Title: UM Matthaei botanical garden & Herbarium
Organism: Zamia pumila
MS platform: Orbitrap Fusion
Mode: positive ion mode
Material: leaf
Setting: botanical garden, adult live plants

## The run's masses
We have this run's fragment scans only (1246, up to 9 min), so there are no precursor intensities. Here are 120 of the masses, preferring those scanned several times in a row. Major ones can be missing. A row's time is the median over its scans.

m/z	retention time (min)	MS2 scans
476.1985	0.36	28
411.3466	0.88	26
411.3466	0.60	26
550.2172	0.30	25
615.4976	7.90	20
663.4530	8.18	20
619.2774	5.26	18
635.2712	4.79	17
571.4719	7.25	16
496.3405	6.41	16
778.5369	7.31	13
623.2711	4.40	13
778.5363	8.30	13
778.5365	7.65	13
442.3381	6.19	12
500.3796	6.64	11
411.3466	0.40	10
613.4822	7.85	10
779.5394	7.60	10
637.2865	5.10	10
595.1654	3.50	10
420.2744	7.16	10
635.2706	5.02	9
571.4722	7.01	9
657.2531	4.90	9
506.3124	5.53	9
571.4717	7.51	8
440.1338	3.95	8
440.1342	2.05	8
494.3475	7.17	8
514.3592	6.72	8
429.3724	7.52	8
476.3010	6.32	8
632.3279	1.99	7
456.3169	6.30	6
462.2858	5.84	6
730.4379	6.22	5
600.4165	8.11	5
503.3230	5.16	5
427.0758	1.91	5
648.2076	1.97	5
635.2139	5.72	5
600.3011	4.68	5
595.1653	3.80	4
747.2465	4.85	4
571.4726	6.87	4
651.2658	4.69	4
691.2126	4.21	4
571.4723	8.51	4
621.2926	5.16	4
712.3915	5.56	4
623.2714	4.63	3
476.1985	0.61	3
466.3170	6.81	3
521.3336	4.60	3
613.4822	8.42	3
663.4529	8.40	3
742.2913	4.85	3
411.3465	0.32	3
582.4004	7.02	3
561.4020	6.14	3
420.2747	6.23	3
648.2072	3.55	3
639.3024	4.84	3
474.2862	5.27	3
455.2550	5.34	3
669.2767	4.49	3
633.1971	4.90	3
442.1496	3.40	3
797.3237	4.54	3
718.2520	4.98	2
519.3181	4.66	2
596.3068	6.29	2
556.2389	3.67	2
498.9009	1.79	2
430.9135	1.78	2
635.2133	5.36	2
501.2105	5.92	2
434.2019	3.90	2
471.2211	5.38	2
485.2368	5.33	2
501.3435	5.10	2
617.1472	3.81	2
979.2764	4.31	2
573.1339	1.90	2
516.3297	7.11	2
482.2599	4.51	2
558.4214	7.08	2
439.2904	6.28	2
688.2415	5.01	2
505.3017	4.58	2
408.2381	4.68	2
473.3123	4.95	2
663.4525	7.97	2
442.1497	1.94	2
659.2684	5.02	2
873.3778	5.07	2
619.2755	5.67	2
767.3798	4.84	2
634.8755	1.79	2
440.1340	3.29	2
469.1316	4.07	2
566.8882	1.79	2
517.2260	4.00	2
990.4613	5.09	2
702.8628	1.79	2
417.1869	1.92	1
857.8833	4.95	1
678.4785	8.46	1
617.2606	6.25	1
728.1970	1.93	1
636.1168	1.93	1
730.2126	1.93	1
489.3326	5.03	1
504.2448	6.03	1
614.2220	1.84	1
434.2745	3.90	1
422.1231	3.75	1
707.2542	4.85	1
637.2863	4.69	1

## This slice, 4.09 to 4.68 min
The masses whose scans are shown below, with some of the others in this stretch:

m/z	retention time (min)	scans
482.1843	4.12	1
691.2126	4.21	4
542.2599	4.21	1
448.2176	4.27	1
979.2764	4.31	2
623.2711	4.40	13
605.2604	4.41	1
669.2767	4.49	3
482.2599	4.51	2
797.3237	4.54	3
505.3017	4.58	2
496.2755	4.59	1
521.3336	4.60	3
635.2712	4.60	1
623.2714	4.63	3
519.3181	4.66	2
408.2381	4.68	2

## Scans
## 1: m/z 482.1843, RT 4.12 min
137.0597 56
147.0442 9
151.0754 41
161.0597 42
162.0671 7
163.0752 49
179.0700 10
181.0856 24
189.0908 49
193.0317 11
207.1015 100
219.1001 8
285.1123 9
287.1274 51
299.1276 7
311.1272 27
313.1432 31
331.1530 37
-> Ion formula probably C23H32NO8S+. Estimated probability 0.83.
Peak assignments:
331.1530 = C19H23O5+
313.1432 = C19H21O4+
311.1272 = C19H19O4+
299.1276 = C18H19O4+
287.1274 = C17H19O4+
285.1123 = C17H17O4+
207.1015 = C12H15O3+
193.0317 = C10H9O2S+
189.0908 = C12H13O2+
181.0856 = C10H13O3+
179.0700 = C10H11O3+
163.0752 = C10H11O2+
161.0597 = C10H9O2+
151.0754 = C9H11O2+
147.0442 = C9H7O2+
137.0597 = C8H9O2+

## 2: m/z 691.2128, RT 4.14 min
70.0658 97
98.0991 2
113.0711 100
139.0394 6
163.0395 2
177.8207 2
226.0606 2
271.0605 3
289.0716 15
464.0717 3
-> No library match. Ranked ion formulas (unconfirmed): C35H35N2O13+, score 0.12. Low-mass fragments fit 139.0394 C7H7O3+, 113.0711 C5H9N2O+, 70.0658 C4H8N+. Often a marker: 70.0658 (proline immonium); isomers are possible.

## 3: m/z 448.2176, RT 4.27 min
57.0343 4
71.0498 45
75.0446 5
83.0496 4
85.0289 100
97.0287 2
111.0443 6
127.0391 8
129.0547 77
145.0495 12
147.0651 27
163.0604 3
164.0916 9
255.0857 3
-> [M+NH4]+ of C20H30O10; a weak lead is CC1OC(OC2C(O)C(CO)OC(OCCc3ccccc3)C2O)C(O)C(O)C1O or something close to it. Estimated probability 0.52. Class: Organooxygen compounds.
Peak assignments:
164.0916 = C6H14NO4+
147.0651 = C6H11O4+
145.0495 = C6H9O4+
129.0547 = C6H9O3+
127.0391 = C6H7O3+
111.0443 = C6H7O2+
85.0289 = C4H5O2+
83.0496 = C5H7O+
75.0446 = C3H7O2+
71.0498 = C4H7O+
57.0343 = C3H5O+

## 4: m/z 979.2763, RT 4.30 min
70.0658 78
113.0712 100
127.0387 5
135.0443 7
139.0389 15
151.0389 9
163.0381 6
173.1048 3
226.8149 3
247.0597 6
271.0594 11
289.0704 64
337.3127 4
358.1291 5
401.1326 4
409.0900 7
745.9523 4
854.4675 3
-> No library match. No confident formula. Low-mass fragments fit 113.0712 C5H9N2O+, 70.0658 C4H8N+. Often a marker: 70.0658 (proline immonium); isomers are possible.

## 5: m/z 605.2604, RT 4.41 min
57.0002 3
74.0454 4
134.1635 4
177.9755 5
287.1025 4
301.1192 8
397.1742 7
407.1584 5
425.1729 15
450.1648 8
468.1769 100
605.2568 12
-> C32H37N4O8+; most likely C32H36N4O8 as [M+H]+. No structure assigned. Estimated probability 0.80.
Peak assignments:
605.2568 = C32H37N4O8+ precursor
468.1769 = C24H26N3O7+
450.1648 = C24H24N3O6+
425.1729 = C23H25N2O6+
301.1192 = C16H17N2O4+
287.1025 = C15H15N2O4+

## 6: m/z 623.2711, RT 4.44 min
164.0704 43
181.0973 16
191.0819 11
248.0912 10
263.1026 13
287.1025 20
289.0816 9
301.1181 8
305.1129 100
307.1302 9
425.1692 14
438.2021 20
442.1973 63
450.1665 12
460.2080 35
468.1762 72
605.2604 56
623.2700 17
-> C32H39N4O9+; most likely C32H38N4O9 as [M+H]+. No structure assigned. Estimated probability 0.75.
Peak assignments:
623.2700 = C32H39N4O9+ precursor
605.2604 = C32H37N4O8+ loss of H2O
468.1762 = C24H26N3O7+
460.2080 = C23H30N3O7+
450.1665 = C24H24N3O6+
442.1973 = C23H28N3O6+
438.2021 = C24H28N3O5+
307.1302 = C15H19N2O5+
305.1129 = C15H17N2O5+
301.1181 = C16H17N2O4+
289.0816 = C14H13N2O5+
287.1025 = C15H15N2O4+
263.1026 = C13H15N2O4+
248.0912 = C13H14NO4+
191.0819 = C10H11N2O2+
181.0973 = C9H13N2O2+
164.0704 = C9H10NO2+

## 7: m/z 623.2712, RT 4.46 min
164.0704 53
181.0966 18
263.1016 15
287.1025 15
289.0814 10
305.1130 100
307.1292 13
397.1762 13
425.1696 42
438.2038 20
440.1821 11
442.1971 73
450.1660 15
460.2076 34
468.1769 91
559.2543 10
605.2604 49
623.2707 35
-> C32H39N4O9+; most likely C32H38N4O9 as [M+H]+. No structure assigned. Estimated probability 0.75.
Peak assignments:
623.2707 = C32H39N4O9+ precursor
605.2604 = C32H37N4O8+ loss of H2O
559.2543 = C31H35N4O6+ loss of CH2O2 + H2O
468.1769 = C24H26N3O7+
460.2076 = C23H30N3O7+
450.1660 = C24H24N3O6+
442.1971 = C23H28N3O6+
440.1821 = C23H26N3O6+
438.2038 = C24H28N3O5+
425.1696 = C23H25N2O6+
397.1762 = C22H25N2O5+
307.1292 = C15H19N2O5+
305.1130 = C15H17N2O5+
289.0814 = C14H13N2O5+
287.1025 = C15H15N2O4+
263.1016 = C13H15N2O4+
181.0966 = C9H13N2O2+
164.0704 = C9H10NO2+

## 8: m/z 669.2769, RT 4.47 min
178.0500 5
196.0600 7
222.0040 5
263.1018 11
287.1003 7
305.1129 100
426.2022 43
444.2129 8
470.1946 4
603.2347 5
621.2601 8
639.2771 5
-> Ion formula probably C33H41N4O11+. This ion alone may not settle the call. Estimated probability 0.50.
Peak assignments:
444.2129 = C23H30N3O6+
426.2022 = C23H28N3O5+
305.1129 = C15H17N2O5+
263.1018 = C13H15N2O4+
196.0600 = C9H10NO4+
178.0500 = C9H8NO3+

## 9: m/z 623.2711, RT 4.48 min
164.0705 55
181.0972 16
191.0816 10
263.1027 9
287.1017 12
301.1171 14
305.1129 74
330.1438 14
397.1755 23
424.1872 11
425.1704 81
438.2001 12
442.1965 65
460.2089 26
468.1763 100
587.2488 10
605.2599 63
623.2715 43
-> C32H39N4O9+; most likely C32H38N4O9 as [M+H]+. No structure assigned. Estimated probability 0.75.
Peak assignments:
623.2715 = C32H39N4O9+ precursor
605.2599 = C32H37N4O8+ loss of H2O
587.2488 = C32H35N4O7+ loss of 2 H2O
468.1763 = C24H26N3O7+
460.2089 = C23H30N3O7+
442.1965 = C23H28N3O6+
438.2001 = C21H30N2O8+•
425.1704 = C23H25N2O6+
424.1872 = C23H26N3O5+
397.1755 = C22H25N2O5+
330.1438 = C17H20N3O4+
305.1129 = C15H17N2O5+
301.1171 = C16H17N2O4+
287.1017 = C15H15N2O4+
263.1027 = C13H15N2O4+
191.0816 = C10H11N2O2+
181.0972 = C9H13N2O2+
164.0705 = C9H10NO2+

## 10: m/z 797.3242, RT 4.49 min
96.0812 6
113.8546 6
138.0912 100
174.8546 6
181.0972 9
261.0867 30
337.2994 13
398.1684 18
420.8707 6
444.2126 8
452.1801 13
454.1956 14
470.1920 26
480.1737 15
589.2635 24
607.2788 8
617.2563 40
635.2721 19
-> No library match. No confident formula. Neutral losses: C6H10O5 to 635.2721. Low-mass fragments fit 96.0812 C6H10N+.

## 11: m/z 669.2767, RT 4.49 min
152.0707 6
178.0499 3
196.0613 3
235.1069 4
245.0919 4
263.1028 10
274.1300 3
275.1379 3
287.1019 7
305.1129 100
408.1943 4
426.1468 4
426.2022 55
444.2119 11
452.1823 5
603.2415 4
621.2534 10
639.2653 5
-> Formula C36H39F3N2O7 ([M+H]+), rings plus double bonds: 17. No structure assigned.
Peak assignments:
639.2653 = C35H38F3N2O6+ loss of CH2O
621.2534 = C35H37F2NO7+•
452.1823 = C27H25F3NO2+
152.0707 = C8H10NO2+

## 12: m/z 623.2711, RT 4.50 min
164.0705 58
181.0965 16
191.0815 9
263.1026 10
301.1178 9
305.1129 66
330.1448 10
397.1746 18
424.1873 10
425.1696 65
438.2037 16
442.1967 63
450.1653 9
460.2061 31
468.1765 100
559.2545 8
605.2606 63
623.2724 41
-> C32H39N4O9+; most likely C32H38N4O9 as [M+H]+. No structure assigned. Estimated probability 0.75.
Peak assignments:
623.2724 = C32H39N4O9+ precursor
605.2606 = C32H37N4O8+ loss of H2O
559.2545 = C31H35N4O6+ loss of CH2O2 + H2O
468.1765 = C24H26N3O7+
460.2061 = C23H30N3O7+
450.1653 = C24H24N3O6+
442.1967 = C23H28N3O6+
438.2037 = C24H28N3O5+
425.1696 = C23H25N2O6+
424.1873 = C23H26N3O5+
397.1746 = C22H25N2O5+
330.1448 = C17H20N3O4+
305.1129 = C15H17N2O5+
301.1178 = C16H17N2O4+
263.1026 = C13H15N2O4+
191.0815 = C10H11N2O2+
181.0965 = C9H13N2O2+
164.0705 = C9H10NO2+

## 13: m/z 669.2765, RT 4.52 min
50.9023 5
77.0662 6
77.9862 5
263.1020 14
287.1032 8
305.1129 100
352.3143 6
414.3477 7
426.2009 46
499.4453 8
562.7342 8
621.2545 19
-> Ion formula probably C32H45O15+. This scan alone may not settle the call. Some main peaks are unassigned, so the spectrum may be mixed.

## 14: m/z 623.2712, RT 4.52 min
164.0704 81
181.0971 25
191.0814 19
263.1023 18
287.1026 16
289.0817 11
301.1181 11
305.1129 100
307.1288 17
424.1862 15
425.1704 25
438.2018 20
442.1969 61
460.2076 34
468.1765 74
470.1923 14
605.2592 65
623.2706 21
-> C32H39N4O9+; most likely C32H38N4O9 as [M+H]+. No structure assigned. Estimated probability 0.75.
Peak assignments:
623.2706 = C32H39N4O9+ precursor
605.2592 = C32H37N4O8+ loss of H2O
470.1923 = C24H28N3O7+
468.1765 = C24H26N3O7+
460.2076 = C23H30N3O7+
442.1969 = C23H28N3O6+
438.2018 = C24H28N3O5+
425.1704 = C23H25N2O6+
424.1862 = C23H26N3O5+
307.1288 = C15H19N2O5+
305.1129 = C15H17N2O5+
301.1181 = C16H17N2O4+
289.0817 = C14H13N2O5+
287.1026 = C15H15N2O4+
263.1023 = C13H15N2O4+
191.0814 = C10H11N2O2+
181.0971 = C9H13N2O2+
164.0704 = C9H10NO2+

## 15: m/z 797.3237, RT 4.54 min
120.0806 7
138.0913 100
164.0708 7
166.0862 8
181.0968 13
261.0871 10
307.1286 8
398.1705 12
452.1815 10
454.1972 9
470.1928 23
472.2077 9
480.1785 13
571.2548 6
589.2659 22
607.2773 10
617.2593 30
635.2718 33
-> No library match. No confident formula. Neutral losses: C6H10O5 to 635.2718, C6H12O6 to 617.2593. Low-mass fragments fit 120.0806 C8H10N+.

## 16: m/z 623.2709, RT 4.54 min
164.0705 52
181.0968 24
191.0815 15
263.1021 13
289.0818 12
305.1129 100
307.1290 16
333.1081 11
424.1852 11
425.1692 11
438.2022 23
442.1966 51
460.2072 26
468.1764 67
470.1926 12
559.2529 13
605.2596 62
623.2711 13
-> C32H39N4O9+; most likely C32H38N4O9 as [M+H]+. No structure assigned. Estimated probability 0.75.
Peak assignments:
623.2711 = C32H39N4O9+ precursor
605.2596 = C32H37N4O8+ loss of H2O
470.1926 = C24H28N3O7+
468.1764 = C24H26N3O7+
460.2072 = C23H30N3O7+
442.1966 = C23H28N3O6+
438.2022 = C24H28N3O5+
333.1081 = C16H17N2O6+
307.1290 = C15H19N2O5+
305.1129 = C15H17N2O5+
289.0818 = C14H13N2O5+
263.1021 = C13H15N2O4+
191.0815 = C10H11N2O2+
181.0968 = C9H13N2O2+
164.0705 = C9H10NO2+

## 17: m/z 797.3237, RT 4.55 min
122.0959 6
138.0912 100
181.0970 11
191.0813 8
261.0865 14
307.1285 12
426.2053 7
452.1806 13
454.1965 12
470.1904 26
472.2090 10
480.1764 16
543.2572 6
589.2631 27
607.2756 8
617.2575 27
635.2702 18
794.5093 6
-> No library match. No confident formula. Neutral losses: C6H10O5 to 635.2702. Low-mass fragments fit 122.0959 C8H12N+.

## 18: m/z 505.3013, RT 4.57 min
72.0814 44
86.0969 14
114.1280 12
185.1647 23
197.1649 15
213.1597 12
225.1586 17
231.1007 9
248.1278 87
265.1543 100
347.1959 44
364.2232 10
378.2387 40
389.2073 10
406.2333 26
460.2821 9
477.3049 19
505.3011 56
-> C26H41N4O6+; most likely C26H40N4O6 as [M+H]+. No structure assigned. Estimated probability 0.99.
Peak assignments:
505.3011 = C26H41N4O6+ precursor
460.2821 = C25H38N3O5+ loss of CH3NO
406.2333 = C21H32N3O5+ loss of C5H9NO
389.2073 = C21H29N2O5+
378.2387 = C20H32N3O4+
364.2232 = C19H30N3O4+
347.1959 = C19H27N2O4+
265.1543 = C14H21N2O3+
248.1278 = C14H18NO3+
213.1597 = C11H21N2O2+
197.1649 = C11H21N2O+
185.1647 = C10H21N2O+
114.1280 = C7H16N+
86.0969 = C5H12N+
72.0814 = C4H10N+

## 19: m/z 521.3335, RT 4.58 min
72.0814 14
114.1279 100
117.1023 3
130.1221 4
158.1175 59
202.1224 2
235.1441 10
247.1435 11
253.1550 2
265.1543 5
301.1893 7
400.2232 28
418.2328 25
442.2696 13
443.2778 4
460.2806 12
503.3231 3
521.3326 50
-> Ion formula probably C26H49O10+. This scan alone may not settle the call. Some main peaks are unassigned, so the spectrum may be mixed.

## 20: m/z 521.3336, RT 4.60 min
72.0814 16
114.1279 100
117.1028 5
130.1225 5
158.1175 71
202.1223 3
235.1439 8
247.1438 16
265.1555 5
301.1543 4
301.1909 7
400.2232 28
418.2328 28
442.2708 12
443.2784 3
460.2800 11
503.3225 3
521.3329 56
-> Ion formula probably C26H49O10+. This scan alone may not settle the call. Some main peaks are unassigned, so the spectrum may be mixed.

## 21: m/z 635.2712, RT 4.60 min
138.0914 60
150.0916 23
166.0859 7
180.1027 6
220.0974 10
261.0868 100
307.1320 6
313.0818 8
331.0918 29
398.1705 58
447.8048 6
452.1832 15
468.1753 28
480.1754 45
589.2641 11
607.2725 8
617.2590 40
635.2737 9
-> C33H39N4O9+; most likely C33H38N4O9 as [M+H]+. No structure assigned. Estimated probability 0.86.
Peak assignments:
635.2737 = C33H39N4O9+ precursor
617.2590 = C33H37N4O8+ loss of H2O
589.2641 = C32H37N4O7+ loss of CH2O2
480.1754 = C25H26N3O7+
468.1753 = C24H26N3O7+
452.1832 = C24H26N3O6+
398.1705 = C21H24N3O5+
331.0918 = C16H15N2O6+
313.0818 = C16H13N2O5+
261.0868 = C13H13N2O4+
220.0974 = C12H14NO3+
180.1027 = C10H14NO2+
166.0859 = C9H12NO2+
150.0916 = C9H12NO+
138.0914 = C8H12NO+

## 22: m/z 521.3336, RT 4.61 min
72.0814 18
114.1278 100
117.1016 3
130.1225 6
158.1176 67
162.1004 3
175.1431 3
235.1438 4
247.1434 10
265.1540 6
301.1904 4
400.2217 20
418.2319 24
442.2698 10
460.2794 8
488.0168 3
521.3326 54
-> Ion formula probably C26H49O10+. This scan alone may not settle the call. Some main peaks are unassigned, so the spectrum may be mixed.

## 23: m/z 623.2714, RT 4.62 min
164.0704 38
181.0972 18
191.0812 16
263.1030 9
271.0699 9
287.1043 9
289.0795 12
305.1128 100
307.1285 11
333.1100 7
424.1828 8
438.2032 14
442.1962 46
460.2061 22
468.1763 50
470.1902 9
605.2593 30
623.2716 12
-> C32H39N4O9+; most likely C32H38N4O9 as [M+H]+. No structure assigned. Estimated probability 0.74.
Peak assignments:
623.2716 = C32H39N4O9+ precursor
605.2593 = C32H37N4O8+ loss of H2O
470.1902 = C24H28N3O7+
468.1763 = C24H26N3O7+
460.2061 = C23H30N3O7+
442.1962 = C23H28N3O6+
438.2032 = C24H28N3O5+
333.1100 = C16H17N2O6+
307.1285 = C15H19N2O5+
305.1128 = C15H17N2O5+
287.1043 = C15H15N2O4+
263.1030 = C13H15N2O4+
191.0812 = C10H11N2O2+
181.0972 = C9H13N2O2+
164.0704 = C9H10NO2+

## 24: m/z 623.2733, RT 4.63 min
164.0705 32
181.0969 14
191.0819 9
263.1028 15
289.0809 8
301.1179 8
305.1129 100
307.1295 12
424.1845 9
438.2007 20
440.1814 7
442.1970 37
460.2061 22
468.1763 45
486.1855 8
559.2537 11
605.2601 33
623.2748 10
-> C32H39N4O9+; most likely C32H38N4O9 as [M+H]+. No structure assigned. Estimated probability 0.75.
Peak assignments:
623.2748 = C32H39N4O9+ precursor
605.2601 = C32H37N4O8+ loss of H2O
559.2537 = C31H35N4O6+ loss of CH2O2 + H2O
486.1855 = C24H28N3O8+
468.1763 = C24H26N3O7+
460.2061 = C23H30N3O7+
442.1970 = C23H28N3O6+
440.1814 = C23H26N3O6+
307.1295 = C15H19N2O5+
305.1129 = C15H17N2O5+
301.1179 = C16H17N2O4+
289.0809 = C14H13N2O5+
263.1028 = C13H15N2O4+
191.0819 = C10H11N2O2+
181.0969 = C9H13N2O2+
164.0705 = C9H10NO2+

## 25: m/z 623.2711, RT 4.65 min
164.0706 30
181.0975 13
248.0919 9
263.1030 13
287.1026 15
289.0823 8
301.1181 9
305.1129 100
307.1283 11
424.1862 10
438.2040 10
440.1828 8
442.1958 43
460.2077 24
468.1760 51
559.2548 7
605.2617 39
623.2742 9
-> C32H39N4O9+; most likely C32H38N4O9 as [M+H]+. No structure assigned. Estimated probability 0.75.
Peak assignments:
623.2742 = C32H39N4O9+ precursor
605.2617 = C32H37N4O8+ loss of H2O
559.2548 = C31H35N4O6+ loss of CH2O2 + H2O
468.1760 = C24H26N3O7+
460.2077 = C23H30N3O7+
442.1958 = C23H28N3O6+
440.1828 = C23H26N3O6+
438.2040 = C24H28N3O5+
424.1862 = C23H26N3O5+
307.1283 = C15H19N2O5+
305.1129 = C15H17N2O5+
301.1181 = C16H17N2O4+
289.0823 = C14H13N2O5+
287.1026 = C15H15N2O4+
263.1030 = C13H15N2O4+
248.0919 = C13H14NO4+
181.0975 = C9H13N2O2+
164.0706 = C9H10NO2+

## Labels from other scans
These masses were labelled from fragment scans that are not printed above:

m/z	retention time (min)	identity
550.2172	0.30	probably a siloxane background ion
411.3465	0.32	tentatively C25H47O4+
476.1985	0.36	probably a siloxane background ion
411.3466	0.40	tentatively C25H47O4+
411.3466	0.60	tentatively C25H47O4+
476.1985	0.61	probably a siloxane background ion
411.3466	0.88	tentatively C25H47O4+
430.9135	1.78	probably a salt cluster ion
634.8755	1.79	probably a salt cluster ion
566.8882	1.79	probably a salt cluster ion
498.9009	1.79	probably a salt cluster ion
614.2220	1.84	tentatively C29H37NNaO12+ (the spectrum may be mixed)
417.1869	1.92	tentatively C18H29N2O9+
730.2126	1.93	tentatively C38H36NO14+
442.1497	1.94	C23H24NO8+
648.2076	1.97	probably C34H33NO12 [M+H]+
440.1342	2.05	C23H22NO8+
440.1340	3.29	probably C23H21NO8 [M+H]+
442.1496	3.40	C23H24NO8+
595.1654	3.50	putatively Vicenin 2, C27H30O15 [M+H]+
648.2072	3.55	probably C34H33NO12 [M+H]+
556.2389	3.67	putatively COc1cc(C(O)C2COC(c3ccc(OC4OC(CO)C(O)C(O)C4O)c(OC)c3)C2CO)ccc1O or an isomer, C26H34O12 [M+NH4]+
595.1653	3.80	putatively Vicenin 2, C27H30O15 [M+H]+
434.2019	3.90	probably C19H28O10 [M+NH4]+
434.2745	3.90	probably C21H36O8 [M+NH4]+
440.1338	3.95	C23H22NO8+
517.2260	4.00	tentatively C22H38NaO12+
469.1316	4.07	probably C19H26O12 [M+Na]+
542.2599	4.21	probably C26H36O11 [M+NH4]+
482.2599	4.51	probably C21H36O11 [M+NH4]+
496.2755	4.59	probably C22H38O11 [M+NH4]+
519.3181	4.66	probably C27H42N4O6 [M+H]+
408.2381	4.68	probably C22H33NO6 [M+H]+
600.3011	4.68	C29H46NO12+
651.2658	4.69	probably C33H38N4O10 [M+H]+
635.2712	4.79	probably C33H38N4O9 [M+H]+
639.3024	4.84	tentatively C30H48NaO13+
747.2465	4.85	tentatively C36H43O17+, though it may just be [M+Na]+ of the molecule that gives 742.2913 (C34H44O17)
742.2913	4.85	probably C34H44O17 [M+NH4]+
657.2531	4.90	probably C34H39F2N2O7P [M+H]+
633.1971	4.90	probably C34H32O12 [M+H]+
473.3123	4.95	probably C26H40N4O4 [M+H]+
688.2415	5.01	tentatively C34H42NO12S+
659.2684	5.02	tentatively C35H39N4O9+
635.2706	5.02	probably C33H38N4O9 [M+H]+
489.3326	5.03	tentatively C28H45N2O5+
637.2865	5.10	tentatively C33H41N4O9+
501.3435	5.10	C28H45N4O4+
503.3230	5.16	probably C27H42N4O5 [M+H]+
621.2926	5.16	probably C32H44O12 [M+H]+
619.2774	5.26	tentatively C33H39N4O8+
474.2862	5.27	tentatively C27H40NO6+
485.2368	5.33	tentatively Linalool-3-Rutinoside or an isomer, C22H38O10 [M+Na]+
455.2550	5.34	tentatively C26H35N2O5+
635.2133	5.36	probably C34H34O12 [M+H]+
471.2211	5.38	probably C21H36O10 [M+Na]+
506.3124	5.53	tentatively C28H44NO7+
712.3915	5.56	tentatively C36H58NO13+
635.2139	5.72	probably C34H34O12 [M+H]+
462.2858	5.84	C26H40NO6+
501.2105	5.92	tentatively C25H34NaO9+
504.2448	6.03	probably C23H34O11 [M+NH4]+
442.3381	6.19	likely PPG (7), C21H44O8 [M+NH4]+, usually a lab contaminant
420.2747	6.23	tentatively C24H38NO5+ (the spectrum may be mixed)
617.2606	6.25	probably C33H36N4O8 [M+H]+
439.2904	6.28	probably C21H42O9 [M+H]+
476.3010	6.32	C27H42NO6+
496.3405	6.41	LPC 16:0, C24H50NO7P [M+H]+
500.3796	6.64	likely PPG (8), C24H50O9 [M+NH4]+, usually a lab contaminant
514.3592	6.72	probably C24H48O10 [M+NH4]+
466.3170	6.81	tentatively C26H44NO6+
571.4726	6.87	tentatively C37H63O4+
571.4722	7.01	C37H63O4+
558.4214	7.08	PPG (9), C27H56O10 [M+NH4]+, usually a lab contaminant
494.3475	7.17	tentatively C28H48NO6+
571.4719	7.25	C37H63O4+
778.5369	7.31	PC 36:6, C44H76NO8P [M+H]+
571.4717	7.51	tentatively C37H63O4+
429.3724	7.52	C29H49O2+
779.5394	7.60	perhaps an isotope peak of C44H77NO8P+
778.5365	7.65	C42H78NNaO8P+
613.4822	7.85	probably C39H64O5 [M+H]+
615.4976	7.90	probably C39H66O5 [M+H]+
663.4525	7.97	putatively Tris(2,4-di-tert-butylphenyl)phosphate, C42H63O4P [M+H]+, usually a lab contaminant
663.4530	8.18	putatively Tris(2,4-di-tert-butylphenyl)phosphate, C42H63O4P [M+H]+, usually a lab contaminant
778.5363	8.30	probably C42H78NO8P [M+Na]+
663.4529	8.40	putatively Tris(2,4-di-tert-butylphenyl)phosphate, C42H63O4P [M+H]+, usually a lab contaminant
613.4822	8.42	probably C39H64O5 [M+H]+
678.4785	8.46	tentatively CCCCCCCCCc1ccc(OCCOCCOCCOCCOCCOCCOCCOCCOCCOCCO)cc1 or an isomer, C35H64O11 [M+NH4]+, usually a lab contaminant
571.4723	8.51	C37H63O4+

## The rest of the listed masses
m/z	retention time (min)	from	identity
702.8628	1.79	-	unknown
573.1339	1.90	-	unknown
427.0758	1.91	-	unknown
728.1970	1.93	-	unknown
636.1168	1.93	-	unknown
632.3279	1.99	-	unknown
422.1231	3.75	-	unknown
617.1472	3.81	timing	probably [M+Na]+ of the molecule that gives 595.1653 (putatively Vicenin 2)
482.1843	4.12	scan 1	tentatively C23H32NO8S+
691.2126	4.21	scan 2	unknown
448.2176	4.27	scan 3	tentatively CC1OC(OC2C(O)C(CO)OC(OCCc3ccccc3)C2O)C(O)C(O)C1O or an isomer, C20H30O10 [M+NH4]+
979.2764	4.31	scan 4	unknown
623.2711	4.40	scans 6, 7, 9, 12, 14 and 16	probably C32H38N4O9 [M+H]+
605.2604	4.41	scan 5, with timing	probably [M+H-H2O]+ of the molecule that gives 623.2711 (C32H38N4O9)
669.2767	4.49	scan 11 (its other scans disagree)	probably C36H39F3N2O7 [M+H]+
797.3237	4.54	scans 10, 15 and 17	unknown
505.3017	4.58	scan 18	probably C26H40N4O6 [M+H]+
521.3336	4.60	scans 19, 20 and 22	tentatively C26H49O10+ (the spectrum may be mixed)
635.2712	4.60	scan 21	probably C33H38N4O9 [M+H]+
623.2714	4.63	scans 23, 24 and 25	probably C32H38N4O9 [M+H]+
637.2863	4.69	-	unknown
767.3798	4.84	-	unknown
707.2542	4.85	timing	probably [M+H-H2O]+ of the molecule that gives 742.2913 (C34H44O17)
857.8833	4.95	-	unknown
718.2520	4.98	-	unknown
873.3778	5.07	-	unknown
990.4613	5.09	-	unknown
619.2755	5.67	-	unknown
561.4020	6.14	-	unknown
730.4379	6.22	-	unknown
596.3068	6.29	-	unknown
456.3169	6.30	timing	probably [M+NH4]+ of the molecule that gives 439.2904 (C21H42O9)
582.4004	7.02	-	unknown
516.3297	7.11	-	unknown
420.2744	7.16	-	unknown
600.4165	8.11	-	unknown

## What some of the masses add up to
- At 3.80 min, 2 masses probably come from one molecule, putatively Vicenin 2 (C27H30O15): 595.1653 [M+H]+ and 617.1472 [M+Na]+.
- At 4.40 min, 2 masses probably come from one molecule, C32H38N4O9: 623.2711 [M+H]+ and 605.2604 [M+H-H2O]+.
- At 4.85 min, 2 masses probably come from one molecule, C34H44O17: 742.2913 [M+NH4]+ and 707.2542 [M+H-H2O]+.
- At 6.28 min, 2 masses probably come from one molecule, C21H42O9: 439.2904 [M+H]+ and 456.3169 [M+NH4]+.